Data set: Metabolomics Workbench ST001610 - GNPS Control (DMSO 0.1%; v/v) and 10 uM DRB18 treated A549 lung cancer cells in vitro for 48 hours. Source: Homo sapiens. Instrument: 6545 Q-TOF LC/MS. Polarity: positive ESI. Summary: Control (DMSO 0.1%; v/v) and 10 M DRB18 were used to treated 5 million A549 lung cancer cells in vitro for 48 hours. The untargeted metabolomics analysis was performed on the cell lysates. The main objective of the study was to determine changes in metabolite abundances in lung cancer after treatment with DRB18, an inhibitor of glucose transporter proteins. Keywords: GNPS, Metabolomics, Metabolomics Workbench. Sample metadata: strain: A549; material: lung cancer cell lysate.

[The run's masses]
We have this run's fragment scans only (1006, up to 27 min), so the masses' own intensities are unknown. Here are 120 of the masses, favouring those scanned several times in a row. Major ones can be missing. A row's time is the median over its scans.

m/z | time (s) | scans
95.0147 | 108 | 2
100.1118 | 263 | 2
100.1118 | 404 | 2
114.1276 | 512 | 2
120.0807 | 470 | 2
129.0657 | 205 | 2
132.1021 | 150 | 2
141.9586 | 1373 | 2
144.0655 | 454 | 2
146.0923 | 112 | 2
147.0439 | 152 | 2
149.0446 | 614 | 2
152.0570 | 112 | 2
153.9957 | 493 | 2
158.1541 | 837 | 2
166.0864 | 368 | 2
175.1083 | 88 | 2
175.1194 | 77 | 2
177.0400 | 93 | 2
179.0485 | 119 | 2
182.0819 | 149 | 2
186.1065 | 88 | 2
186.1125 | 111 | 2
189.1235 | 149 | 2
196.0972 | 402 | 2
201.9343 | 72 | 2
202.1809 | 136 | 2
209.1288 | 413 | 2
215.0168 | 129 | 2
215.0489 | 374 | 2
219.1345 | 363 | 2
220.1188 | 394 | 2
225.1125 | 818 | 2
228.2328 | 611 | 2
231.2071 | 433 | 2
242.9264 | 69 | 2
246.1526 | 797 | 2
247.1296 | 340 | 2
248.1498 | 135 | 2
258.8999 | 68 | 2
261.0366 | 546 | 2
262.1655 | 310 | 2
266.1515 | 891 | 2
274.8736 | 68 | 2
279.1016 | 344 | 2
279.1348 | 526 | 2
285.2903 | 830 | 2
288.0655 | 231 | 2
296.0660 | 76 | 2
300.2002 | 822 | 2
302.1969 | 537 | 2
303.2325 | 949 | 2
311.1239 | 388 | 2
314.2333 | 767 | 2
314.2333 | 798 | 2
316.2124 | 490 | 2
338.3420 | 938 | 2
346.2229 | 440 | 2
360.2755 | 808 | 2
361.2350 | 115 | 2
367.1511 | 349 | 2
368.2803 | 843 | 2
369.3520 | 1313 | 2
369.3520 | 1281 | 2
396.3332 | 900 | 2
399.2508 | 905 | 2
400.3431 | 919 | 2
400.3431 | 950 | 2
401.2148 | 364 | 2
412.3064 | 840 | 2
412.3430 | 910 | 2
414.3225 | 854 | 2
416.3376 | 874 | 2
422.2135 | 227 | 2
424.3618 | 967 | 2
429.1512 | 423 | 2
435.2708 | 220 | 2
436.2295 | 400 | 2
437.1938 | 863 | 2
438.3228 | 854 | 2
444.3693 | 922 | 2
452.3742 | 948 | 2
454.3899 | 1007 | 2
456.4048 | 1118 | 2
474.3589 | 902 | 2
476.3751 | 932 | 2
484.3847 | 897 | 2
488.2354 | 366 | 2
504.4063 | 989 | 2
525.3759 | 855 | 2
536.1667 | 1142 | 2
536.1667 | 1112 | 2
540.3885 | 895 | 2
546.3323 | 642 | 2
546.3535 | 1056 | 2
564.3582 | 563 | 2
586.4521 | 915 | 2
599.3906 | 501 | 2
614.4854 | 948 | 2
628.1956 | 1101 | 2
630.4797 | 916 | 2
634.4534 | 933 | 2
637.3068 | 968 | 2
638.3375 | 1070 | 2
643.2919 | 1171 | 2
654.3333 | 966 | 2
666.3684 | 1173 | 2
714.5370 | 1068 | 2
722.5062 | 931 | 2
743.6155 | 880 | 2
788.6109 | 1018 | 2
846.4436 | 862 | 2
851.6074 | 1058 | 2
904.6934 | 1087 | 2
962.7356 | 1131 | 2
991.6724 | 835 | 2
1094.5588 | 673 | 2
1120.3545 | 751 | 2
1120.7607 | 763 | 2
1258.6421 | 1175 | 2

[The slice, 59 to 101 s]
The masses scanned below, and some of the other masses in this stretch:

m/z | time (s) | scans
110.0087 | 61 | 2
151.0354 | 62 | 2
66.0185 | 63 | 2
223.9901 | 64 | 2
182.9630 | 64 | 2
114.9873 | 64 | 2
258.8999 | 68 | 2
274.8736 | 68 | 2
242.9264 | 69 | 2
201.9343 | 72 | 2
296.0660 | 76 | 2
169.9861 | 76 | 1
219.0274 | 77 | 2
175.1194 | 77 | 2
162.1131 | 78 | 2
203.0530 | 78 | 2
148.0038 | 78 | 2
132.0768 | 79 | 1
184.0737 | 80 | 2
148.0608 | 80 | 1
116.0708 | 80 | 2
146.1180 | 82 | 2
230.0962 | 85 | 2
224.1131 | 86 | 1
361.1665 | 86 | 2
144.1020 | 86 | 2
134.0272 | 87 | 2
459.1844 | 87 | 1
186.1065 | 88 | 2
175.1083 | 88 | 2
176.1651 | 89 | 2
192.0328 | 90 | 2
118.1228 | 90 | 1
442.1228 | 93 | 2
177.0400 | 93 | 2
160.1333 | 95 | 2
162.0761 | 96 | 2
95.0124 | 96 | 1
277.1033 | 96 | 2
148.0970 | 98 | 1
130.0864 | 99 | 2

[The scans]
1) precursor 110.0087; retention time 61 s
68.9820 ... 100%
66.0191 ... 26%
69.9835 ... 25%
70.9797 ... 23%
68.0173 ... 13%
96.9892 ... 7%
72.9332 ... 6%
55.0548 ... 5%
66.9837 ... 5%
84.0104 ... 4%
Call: Likely inorganic or metal-containing ion. Confidence 0.80.

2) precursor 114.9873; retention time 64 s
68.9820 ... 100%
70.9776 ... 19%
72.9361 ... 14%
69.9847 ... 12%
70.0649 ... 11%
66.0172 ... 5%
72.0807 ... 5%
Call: Likely inorganic or metal-containing ion. Confidence 0.80.

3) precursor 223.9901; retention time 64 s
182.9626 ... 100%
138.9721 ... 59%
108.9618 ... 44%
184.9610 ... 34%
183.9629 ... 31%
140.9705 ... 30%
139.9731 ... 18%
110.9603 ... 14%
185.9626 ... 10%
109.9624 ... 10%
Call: Likely inorganic or metal-containing ion. Confidence 0.80.

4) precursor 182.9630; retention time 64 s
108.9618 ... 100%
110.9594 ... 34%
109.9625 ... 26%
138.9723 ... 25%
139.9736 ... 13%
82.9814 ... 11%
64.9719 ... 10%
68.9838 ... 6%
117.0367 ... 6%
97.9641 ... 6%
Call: Likely inorganic or metal-containing ion. Confidence 0.80.

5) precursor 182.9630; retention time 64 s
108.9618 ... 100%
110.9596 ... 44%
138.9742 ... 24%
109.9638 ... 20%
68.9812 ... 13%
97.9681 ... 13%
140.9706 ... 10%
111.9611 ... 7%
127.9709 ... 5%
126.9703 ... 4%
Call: Likely inorganic or metal-containing ion. Confidence 0.80.

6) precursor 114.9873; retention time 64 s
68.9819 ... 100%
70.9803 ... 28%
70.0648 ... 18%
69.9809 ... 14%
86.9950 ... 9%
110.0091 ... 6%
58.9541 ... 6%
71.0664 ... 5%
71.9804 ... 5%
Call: Likely inorganic or metal-containing ion. Confidence 0.80.

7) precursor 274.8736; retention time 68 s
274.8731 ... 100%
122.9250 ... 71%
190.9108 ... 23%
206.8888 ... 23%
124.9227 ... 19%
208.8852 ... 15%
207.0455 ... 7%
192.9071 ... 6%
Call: Likely inorganic or metal-containing ion. Confidence 0.80.

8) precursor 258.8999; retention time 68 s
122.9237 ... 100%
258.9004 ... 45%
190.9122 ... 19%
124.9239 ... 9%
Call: Likely inorganic or metal-containing ion. Confidence 0.80.

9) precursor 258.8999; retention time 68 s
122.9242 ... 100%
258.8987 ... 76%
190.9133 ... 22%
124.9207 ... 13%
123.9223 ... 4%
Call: Likely inorganic or metal-containing ion. Confidence 0.80.

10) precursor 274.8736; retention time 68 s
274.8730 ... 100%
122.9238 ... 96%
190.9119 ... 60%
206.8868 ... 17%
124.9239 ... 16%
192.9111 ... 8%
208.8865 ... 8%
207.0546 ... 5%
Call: Likely inorganic or metal-containing ion. Confidence 0.80.

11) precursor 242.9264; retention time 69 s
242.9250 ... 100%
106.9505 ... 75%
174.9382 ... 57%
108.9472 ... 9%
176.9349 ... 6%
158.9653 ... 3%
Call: Likely inorganic or metal-containing ion. This scan alone may not settle the call. Confidence 0.78.

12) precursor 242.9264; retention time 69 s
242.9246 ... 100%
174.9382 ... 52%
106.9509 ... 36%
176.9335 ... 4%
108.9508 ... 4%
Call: Likely inorganic or metal-containing ion. Confidence 0.80.

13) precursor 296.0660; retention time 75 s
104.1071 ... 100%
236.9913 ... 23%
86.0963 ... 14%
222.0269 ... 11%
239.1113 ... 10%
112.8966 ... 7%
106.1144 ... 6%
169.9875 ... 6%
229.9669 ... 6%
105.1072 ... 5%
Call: Likely Glycero-3-phosphocholine, C[N+](C)(C)CCOP(=O)([O-])OCC(O)CO (C8H20NO6P, [M+K]+). Confidence 0.87. Class: Glycerophospholipids. This scan alone may not settle the call.
Structure candidates for C8H20NO6P [M+K]+, most likely first:
- Glycero-3-phosphocholine, C[N+](C)(C)CCOP(=O)([O-])OCC(O)CO: 87%
- not listed: 13%
Assigned peaks:
- 86.0963 = C5H12N+
- 104.1071 = C5H14NO+ choline
- 236.9913 = C5H11KO6P+ (loss of C3H9N)

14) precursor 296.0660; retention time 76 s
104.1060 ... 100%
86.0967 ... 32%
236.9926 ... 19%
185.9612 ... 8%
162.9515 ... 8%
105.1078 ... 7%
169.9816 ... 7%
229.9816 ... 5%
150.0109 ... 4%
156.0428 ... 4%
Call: Likely Glycero-3-phosphocholine, C[N+](C)(C)CCOP(=O)([O-])OCC(O)CO (C8H20NO6P, [M+K]+). Confidence 0.78. Class: Glycerophospholipids. This scan alone may not settle the call.
Structure candidates for C8H20NO6P [M+K]+, most likely first:
- Glycero-3-phosphocholine, C[N+](C)(C)CCOP(=O)([O-])OCC(O)CO: 78%
- not listed: 22%
Assigned peaks:
- 86.0967 = C5H12N+
- 104.1060 = C5H14NO+ choline
- 156.0428 = C5H11KNO2+
- 236.9926 = C5H11KO6P+ (loss of C3H9N)

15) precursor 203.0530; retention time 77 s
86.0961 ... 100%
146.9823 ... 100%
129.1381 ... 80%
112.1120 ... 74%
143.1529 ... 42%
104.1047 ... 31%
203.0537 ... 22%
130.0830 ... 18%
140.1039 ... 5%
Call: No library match. Formula: undetermined.

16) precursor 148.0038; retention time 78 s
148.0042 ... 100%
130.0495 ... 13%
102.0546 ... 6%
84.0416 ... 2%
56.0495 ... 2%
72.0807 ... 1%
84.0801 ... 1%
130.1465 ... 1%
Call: Tentative composition C2H7NNaO3S+.

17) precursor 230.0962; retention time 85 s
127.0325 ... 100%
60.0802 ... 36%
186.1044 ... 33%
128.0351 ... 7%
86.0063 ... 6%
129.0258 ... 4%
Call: Tentative composition C9H16N3O2S+. The call may need more than this one scan. Confidence 0.64.
Assigned peaks:
- 60.0802 = C3H10N+
- 86.0063 = C3H4NS+
- 127.0325 = C5H7N2S+

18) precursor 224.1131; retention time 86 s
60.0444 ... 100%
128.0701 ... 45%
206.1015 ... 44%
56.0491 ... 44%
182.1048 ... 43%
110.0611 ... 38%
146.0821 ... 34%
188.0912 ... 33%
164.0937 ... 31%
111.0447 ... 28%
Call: Tentative composition C8H18NO6+. The call may need more than this one scan. Confidence 0.69.
Structure candidates for C8H17NO6 [M+H]+, most likely first:
- N-(1,3,4,5,6-pentahydroxyhexan-2-yl)acetamide, CC(=O)NC(CO)C(O)C(O)C(O)CO: 28%
- N-[(2S,3R,4R,5R)-2,3,4,5,6-pentahydroxyhexyl]acetamide, CC(=O)NCC(O)C(O)C(O)C(O)CO: 6%
- not listed: 66%
Assigned peaks:
- 56.0491 = C3H6N+
- 60.0444 = C2H6NO+
- 111.0447 = C6H7O2+
- 128.0701 = C6H10NO2+
- 188.0912 = C8H14NO4+ (loss of 2 H2O)
- 206.1015 = C8H16NO5+ (loss of H2O)

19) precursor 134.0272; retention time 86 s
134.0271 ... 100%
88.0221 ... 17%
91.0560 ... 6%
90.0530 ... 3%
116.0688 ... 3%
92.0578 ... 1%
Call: Likely Thiazolidine-4-carboxylic acid, O=C(O)C1CSCN1 (C4H7NO2S, [M+H]+). Confidence 0.71. Class: Carboxylic acids and derivatives.
Structure candidates for C4H7NO2S [M+H]+, most likely first:
- Thiazolidine-4-carboxylic acid, O=C(O)C1CSCN1: 71%
- not listed: 29%
Assigned peaks:
- 88.0221 = C3H6NS+ (loss of CH2O2)
- 134.0271 = C4H8NO2S+ precursor

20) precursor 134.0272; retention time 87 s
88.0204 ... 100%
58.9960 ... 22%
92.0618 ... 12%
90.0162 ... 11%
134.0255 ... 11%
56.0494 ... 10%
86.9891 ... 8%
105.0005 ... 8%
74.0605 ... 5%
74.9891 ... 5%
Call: Composition C4H8NO2S+; not identified further. This scan alone may not settle the call.

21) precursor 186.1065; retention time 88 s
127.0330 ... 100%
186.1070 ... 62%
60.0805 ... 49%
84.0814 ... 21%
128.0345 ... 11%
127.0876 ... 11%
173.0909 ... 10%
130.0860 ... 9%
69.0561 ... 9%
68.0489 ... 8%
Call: Composition C8H16N3S+; not identified further. This scan alone may not settle the call. Confidence 0.98.
Structure candidates for C8H16N3S [M]+, most likely first:
- C[N+](C)(C)CCc1c[nH]c(=S)[nH]1: 23%
- not listed: 77%
Assigned peaks:
- 60.0805 = C3H10N+
- 68.0489 = C4H6N+
- 84.0814 = C5H10N+
- 127.0330 = C5H7N2S+ (loss of C3H9N)
- 186.1070 = C8H16N3S+ precursor

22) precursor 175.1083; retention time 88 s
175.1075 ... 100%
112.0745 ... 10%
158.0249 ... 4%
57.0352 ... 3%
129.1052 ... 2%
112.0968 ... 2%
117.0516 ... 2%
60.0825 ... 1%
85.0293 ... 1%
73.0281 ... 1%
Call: Likely formula C7H14N2O3 ([M+H]+, ion C7H15N2O3+).

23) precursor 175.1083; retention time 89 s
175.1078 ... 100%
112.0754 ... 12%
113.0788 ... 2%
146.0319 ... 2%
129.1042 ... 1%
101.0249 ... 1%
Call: [M+H]+ of C7H14N2O3; best candidate, uncertain: N-epsilon-Formyl-L-lysine, NC(CCCCNC=O)C(=O)O. Confidence 0.52.
Structure candidates for C7H14N2O3 [M+H]+, most likely first:
- N-epsilon-Formyl-L-lysine, NC(CCCCNC=O)C(=O)O: 52%
- CC(CCNC=O)C(N)C(=O)O (in silico): 4%
- 2,7-diamino-7-oxoheptanoic acid, NC(=O)CCCCC(N)C(=O)O: 4%
- not listed: 40%
Assigned peaks:
- 112.0754 = C6H10NO+ (loss of CH5NO2)
- 175.1078 = C7H15N2O3+ precursor

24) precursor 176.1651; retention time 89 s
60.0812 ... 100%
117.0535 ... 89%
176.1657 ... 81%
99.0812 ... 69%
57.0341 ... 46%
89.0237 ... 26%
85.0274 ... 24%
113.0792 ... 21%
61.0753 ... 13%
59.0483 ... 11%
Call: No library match. Formula: undetermined. Small ions: 60.0812 C3H10N+.

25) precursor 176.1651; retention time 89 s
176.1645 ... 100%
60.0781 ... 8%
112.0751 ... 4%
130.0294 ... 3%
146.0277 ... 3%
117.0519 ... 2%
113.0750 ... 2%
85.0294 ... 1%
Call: Tentative composition C9H22NO2+.

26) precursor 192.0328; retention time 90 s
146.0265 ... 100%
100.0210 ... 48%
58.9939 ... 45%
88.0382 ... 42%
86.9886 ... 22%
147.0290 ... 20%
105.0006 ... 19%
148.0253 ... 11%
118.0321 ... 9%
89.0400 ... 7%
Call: Likely formula C6H9NO4S ([M+H]+, ion C6H10NO4S+). Confidence 0.93. Class: Carboxylic acids and derivatives. This scan alone may not settle the call.
Structure candidates for C6H9NO4S [M+H]+, most likely first:
- thiomorpholine-2,5-dicarboxylic acid, O=C(O)C1CSC(C(=O)O)CN1: 31%
- 2-methyl-1,3-thiazolidine-2,4-dicarboxylic acid, CC1(C(=O)O)NC(C(=O)O)CS1: 21%
- thiomorpholine-3,5-dicarboxylic acid, O=C(O)C1CSCC(C(=O)O)N1: 6%
- 2-(carboxymethyl)-1,3-thiazolidine-4-carboxylic acid, O=C(O)CC1NC(C(=O)O)CS1: 3%
- not listed: 39%
Assigned peaks:
- 88.0382 = C3H6NO2+
- 100.0210 = C4H6NS+ (loss of C2H4O4)
- 105.0006 = C3H5O2S+ (loss of C3H5NO2)
- 118.0321 = C4H8NOS+ (loss of C2H2O3)
- 146.0265 = C5H8NO2S+ (loss of CH2O2)

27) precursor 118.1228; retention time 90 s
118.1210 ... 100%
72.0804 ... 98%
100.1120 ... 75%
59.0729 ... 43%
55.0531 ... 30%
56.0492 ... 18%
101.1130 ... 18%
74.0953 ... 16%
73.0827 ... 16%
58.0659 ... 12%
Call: Likely formula C6H15NO ([M+H]+, ion C6H16NO+). This scan alone may not settle the call. Confidence 0.92.
Structure candidates for C6H15NO [M+H]+, most likely first:
- N,N-Diethylethanolamine, CCN(CC)CCO: 27%
- not listed: 73%
Assigned peaks:
- 56.0492 = C3H6N+
- 58.0659 = C3H8N+ (loss of C3H8O)
- 72.0804 = C4H10N+ (loss of C2H6O)
- 100.1120 = C6H14N+ (loss of H2O)

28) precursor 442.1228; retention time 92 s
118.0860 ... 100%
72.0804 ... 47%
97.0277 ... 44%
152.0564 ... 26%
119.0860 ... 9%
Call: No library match. Formula: undetermined. Small ions: 118.0860 C5H12NO2+, 72.0804 C4H10N+.

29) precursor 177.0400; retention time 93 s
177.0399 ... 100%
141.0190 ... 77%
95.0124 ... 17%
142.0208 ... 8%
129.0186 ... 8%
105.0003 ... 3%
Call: Likely Ascorbic acid, O=C1OC(C(O)CO)C(O)=C1O (C6H8O6, [M+H]+). Confidence 0.79. Class: Dihydrofurans. This scan alone may not settle the call.
Structure candidates for C6H8O6 [M+H]+, most likely first:
- Ascorbic acid, O=C1OC(C(O)CO)C(O)=C1O: 79%
- 3,4,5-trihydroxy-2-(hydroxymethyl)-2,3-dihydropyran-6-one, O=C1OC(CO)C(O)C(O)=C1O: 3%
- not listed: 18%
Assigned peaks:
- 95.0124 = C5H3O2+
- 129.0186 = C5H5O4+ (loss of CH4O2)
- 141.0190 = C6H5O4+ (loss of 2 H2O)
- 177.0399 = C6H9O6+ precursor

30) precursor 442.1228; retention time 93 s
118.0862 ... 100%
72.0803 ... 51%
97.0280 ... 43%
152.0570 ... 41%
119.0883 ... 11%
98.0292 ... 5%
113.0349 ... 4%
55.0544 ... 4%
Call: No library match. Formula: undetermined. Small ions: 118.0862 C5H12NO2+, 97.0280 C5H5O2+, 72.0803 C4H10N+.

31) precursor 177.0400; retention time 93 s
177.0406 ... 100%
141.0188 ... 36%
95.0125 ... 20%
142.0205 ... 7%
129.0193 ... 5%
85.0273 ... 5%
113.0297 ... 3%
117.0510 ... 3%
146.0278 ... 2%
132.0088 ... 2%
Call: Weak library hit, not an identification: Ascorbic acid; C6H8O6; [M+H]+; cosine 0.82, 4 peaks. Formula: undetermined. Mass differences fit 2 H2O to 141.0188.

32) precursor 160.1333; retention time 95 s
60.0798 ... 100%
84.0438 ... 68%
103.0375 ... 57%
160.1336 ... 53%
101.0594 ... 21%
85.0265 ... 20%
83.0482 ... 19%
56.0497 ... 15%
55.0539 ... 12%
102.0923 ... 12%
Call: Composition C8H18NO2+; not identified further. This scan alone may not settle the call. Confidence 0.97.
Assigned peaks:
- 55.0539 = C4H7+
- 56.0497 = C3H6N+
- 60.0798 = C3H10N+
- 83.0482 = C5H7O+
- 84.0438 = C4H6NO+
- 101.0594 = C5H9O2+ (loss of C3H9N)
- 160.1336 = C8H18NO2+ precursor

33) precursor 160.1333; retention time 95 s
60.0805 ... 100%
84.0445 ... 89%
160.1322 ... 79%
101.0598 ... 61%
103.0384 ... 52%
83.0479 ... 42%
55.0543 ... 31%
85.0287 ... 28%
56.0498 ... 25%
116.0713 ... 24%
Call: [M]+ of C8H18NO2; best candidate, uncertain: (2-hydroxy-4-oxopentyl)-trimethylazanium, CC(=O)CC(O)C[N+](C)(C)C. Confidence 0.54. Class: Organonitrogen compounds.
Structure candidates, most likely first:
- (2-hydroxy-4-oxopentyl)-trimethylazanium, CC(=O)CC(O)C[N+](C)(C)C as [M]+: 54%
- 4-aminovaleric acid betaine, CC(CCC(=O)[O-])[N+](C)(C)C as [M+H]+: 4%
- not listed: 42%
Assigned peaks:
- 55.0543 = C4H7+
- 56.0498 = C3H6N+
- 60.0805 = C3H10N+
- 84.0445 = C4H6NO+
- 85.0287 = C4H5O2+
- 101.0598 = C5H9O2+ (loss of C3H9N)
- 116.0713 = C5H10NO2+ (loss of C3H8)
- 160.1322 = C8H18NO2+ precursor

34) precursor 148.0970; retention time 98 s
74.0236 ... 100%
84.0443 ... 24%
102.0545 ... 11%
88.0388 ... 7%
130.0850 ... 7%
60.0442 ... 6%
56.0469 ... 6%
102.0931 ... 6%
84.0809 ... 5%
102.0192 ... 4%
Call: C6H13NO3, [M+H]+: Hydroxyisoleucine or an isomer (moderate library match). CC(O)C(C)C(N)C(=O)O. Class: Carboxylic acids and derivatives.
Assigned peaks:
- 74.0236 = C2H4NO2+ (loss of C4H10O)
- 84.0809 = C5H10N+ (loss of CH2O2 + H2O)

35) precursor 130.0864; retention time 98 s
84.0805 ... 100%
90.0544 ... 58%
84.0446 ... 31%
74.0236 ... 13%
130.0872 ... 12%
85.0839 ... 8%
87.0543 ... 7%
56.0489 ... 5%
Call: Elutes with scan 34, and together they fit one molecule, C6H13NO3, as [M+H]+ there and [M+H-H2O]+ here. Without that clue: [M+H]+ of C6H11NO2; best candidate, uncertain: Pipecolic acid, O=C(O)C1CCCCN1. Confidence 0.66. Class: Carboxylic acids and derivatives.
Structure candidates for C6H11NO2 [M+H]+, most likely first:
- Pipecolic acid, O=C(O)C1CCCCN1: 66%
- not listed: 34%
Assigned peaks:
- 56.0489 = C3H6N+ (loss of C3H6O2)
- 74.0236 = C2H4NO2+ (loss of C4H8)
- 84.0446 = C4H6NO+ (loss of C2H6O)
- 84.0805 = C5H10N+ (loss of CH2O2)
- 90.0544 = C3H8NO2+ (loss of C3H4)
- 130.0872 = C6H12NO2+ precursor

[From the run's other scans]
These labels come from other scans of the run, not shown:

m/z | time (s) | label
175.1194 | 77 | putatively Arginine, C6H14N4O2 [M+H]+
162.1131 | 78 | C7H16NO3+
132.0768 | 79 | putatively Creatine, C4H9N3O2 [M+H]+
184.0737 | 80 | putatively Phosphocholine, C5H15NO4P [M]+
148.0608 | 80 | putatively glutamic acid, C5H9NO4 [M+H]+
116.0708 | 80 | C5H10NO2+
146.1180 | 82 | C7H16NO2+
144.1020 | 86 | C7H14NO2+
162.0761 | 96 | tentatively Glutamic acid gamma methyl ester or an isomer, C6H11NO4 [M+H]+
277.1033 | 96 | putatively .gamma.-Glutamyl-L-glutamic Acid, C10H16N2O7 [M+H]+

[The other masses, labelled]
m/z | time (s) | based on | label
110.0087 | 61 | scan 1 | probably an inorganic or metal-containing ion
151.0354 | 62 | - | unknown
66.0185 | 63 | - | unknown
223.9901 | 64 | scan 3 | probably an inorganic or metal-containing ion
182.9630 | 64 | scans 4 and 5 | probably an inorganic or metal-containing ion
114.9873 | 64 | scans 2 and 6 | probably an inorganic or metal-containing ion
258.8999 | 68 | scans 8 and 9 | probably an inorganic or metal-containing ion
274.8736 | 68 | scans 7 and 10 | probably an inorganic or metal-containing ion
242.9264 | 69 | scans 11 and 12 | probably an inorganic or metal-containing ion
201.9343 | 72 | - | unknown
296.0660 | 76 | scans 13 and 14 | likely Glycero-3-phosphocholine, C8H20NO6P [M+K]+
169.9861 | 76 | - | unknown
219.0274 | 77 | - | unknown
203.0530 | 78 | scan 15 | unknown
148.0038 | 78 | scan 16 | tentatively C2H7NNaO3S+
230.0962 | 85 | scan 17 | tentatively C9H16N3O2S+
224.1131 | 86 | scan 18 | tentatively C8H18NO6+
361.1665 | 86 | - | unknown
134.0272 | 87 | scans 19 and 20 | likely Thiazolidine-4-carboxylic acid, C4H7NO2S [M+H]+
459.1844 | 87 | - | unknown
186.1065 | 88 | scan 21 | probably C8H16N3S+
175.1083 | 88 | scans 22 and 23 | tentatively N-epsilon-Formyl-L-lysine, C7H14N2O3 [M+H]+
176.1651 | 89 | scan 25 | tentatively C9H22NO2+
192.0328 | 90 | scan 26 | probably C6H9NO4S [M+H]+
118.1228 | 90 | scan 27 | probably C6H15NO [M+H]+
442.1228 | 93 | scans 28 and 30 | unknown
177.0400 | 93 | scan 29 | likely Ascorbic acid, C6H8O6 [M+H]+
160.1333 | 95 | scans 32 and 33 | tentatively (2-hydroxy-4-oxopentyl)-trimethylazanium, C8H18NO2 [M]+
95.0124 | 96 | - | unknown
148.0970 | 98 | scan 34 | tentatively Hydroxyisoleucine or an isomer, C6H13NO3 [M+H]+
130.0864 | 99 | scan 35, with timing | tentatively Pipecolic acid, C6H11NO2 [M+H]+, though it may just be [M+H-H2O]+ of the molecule that gives 148.0970 (tentatively Hydroxyisoleucine or an isomer)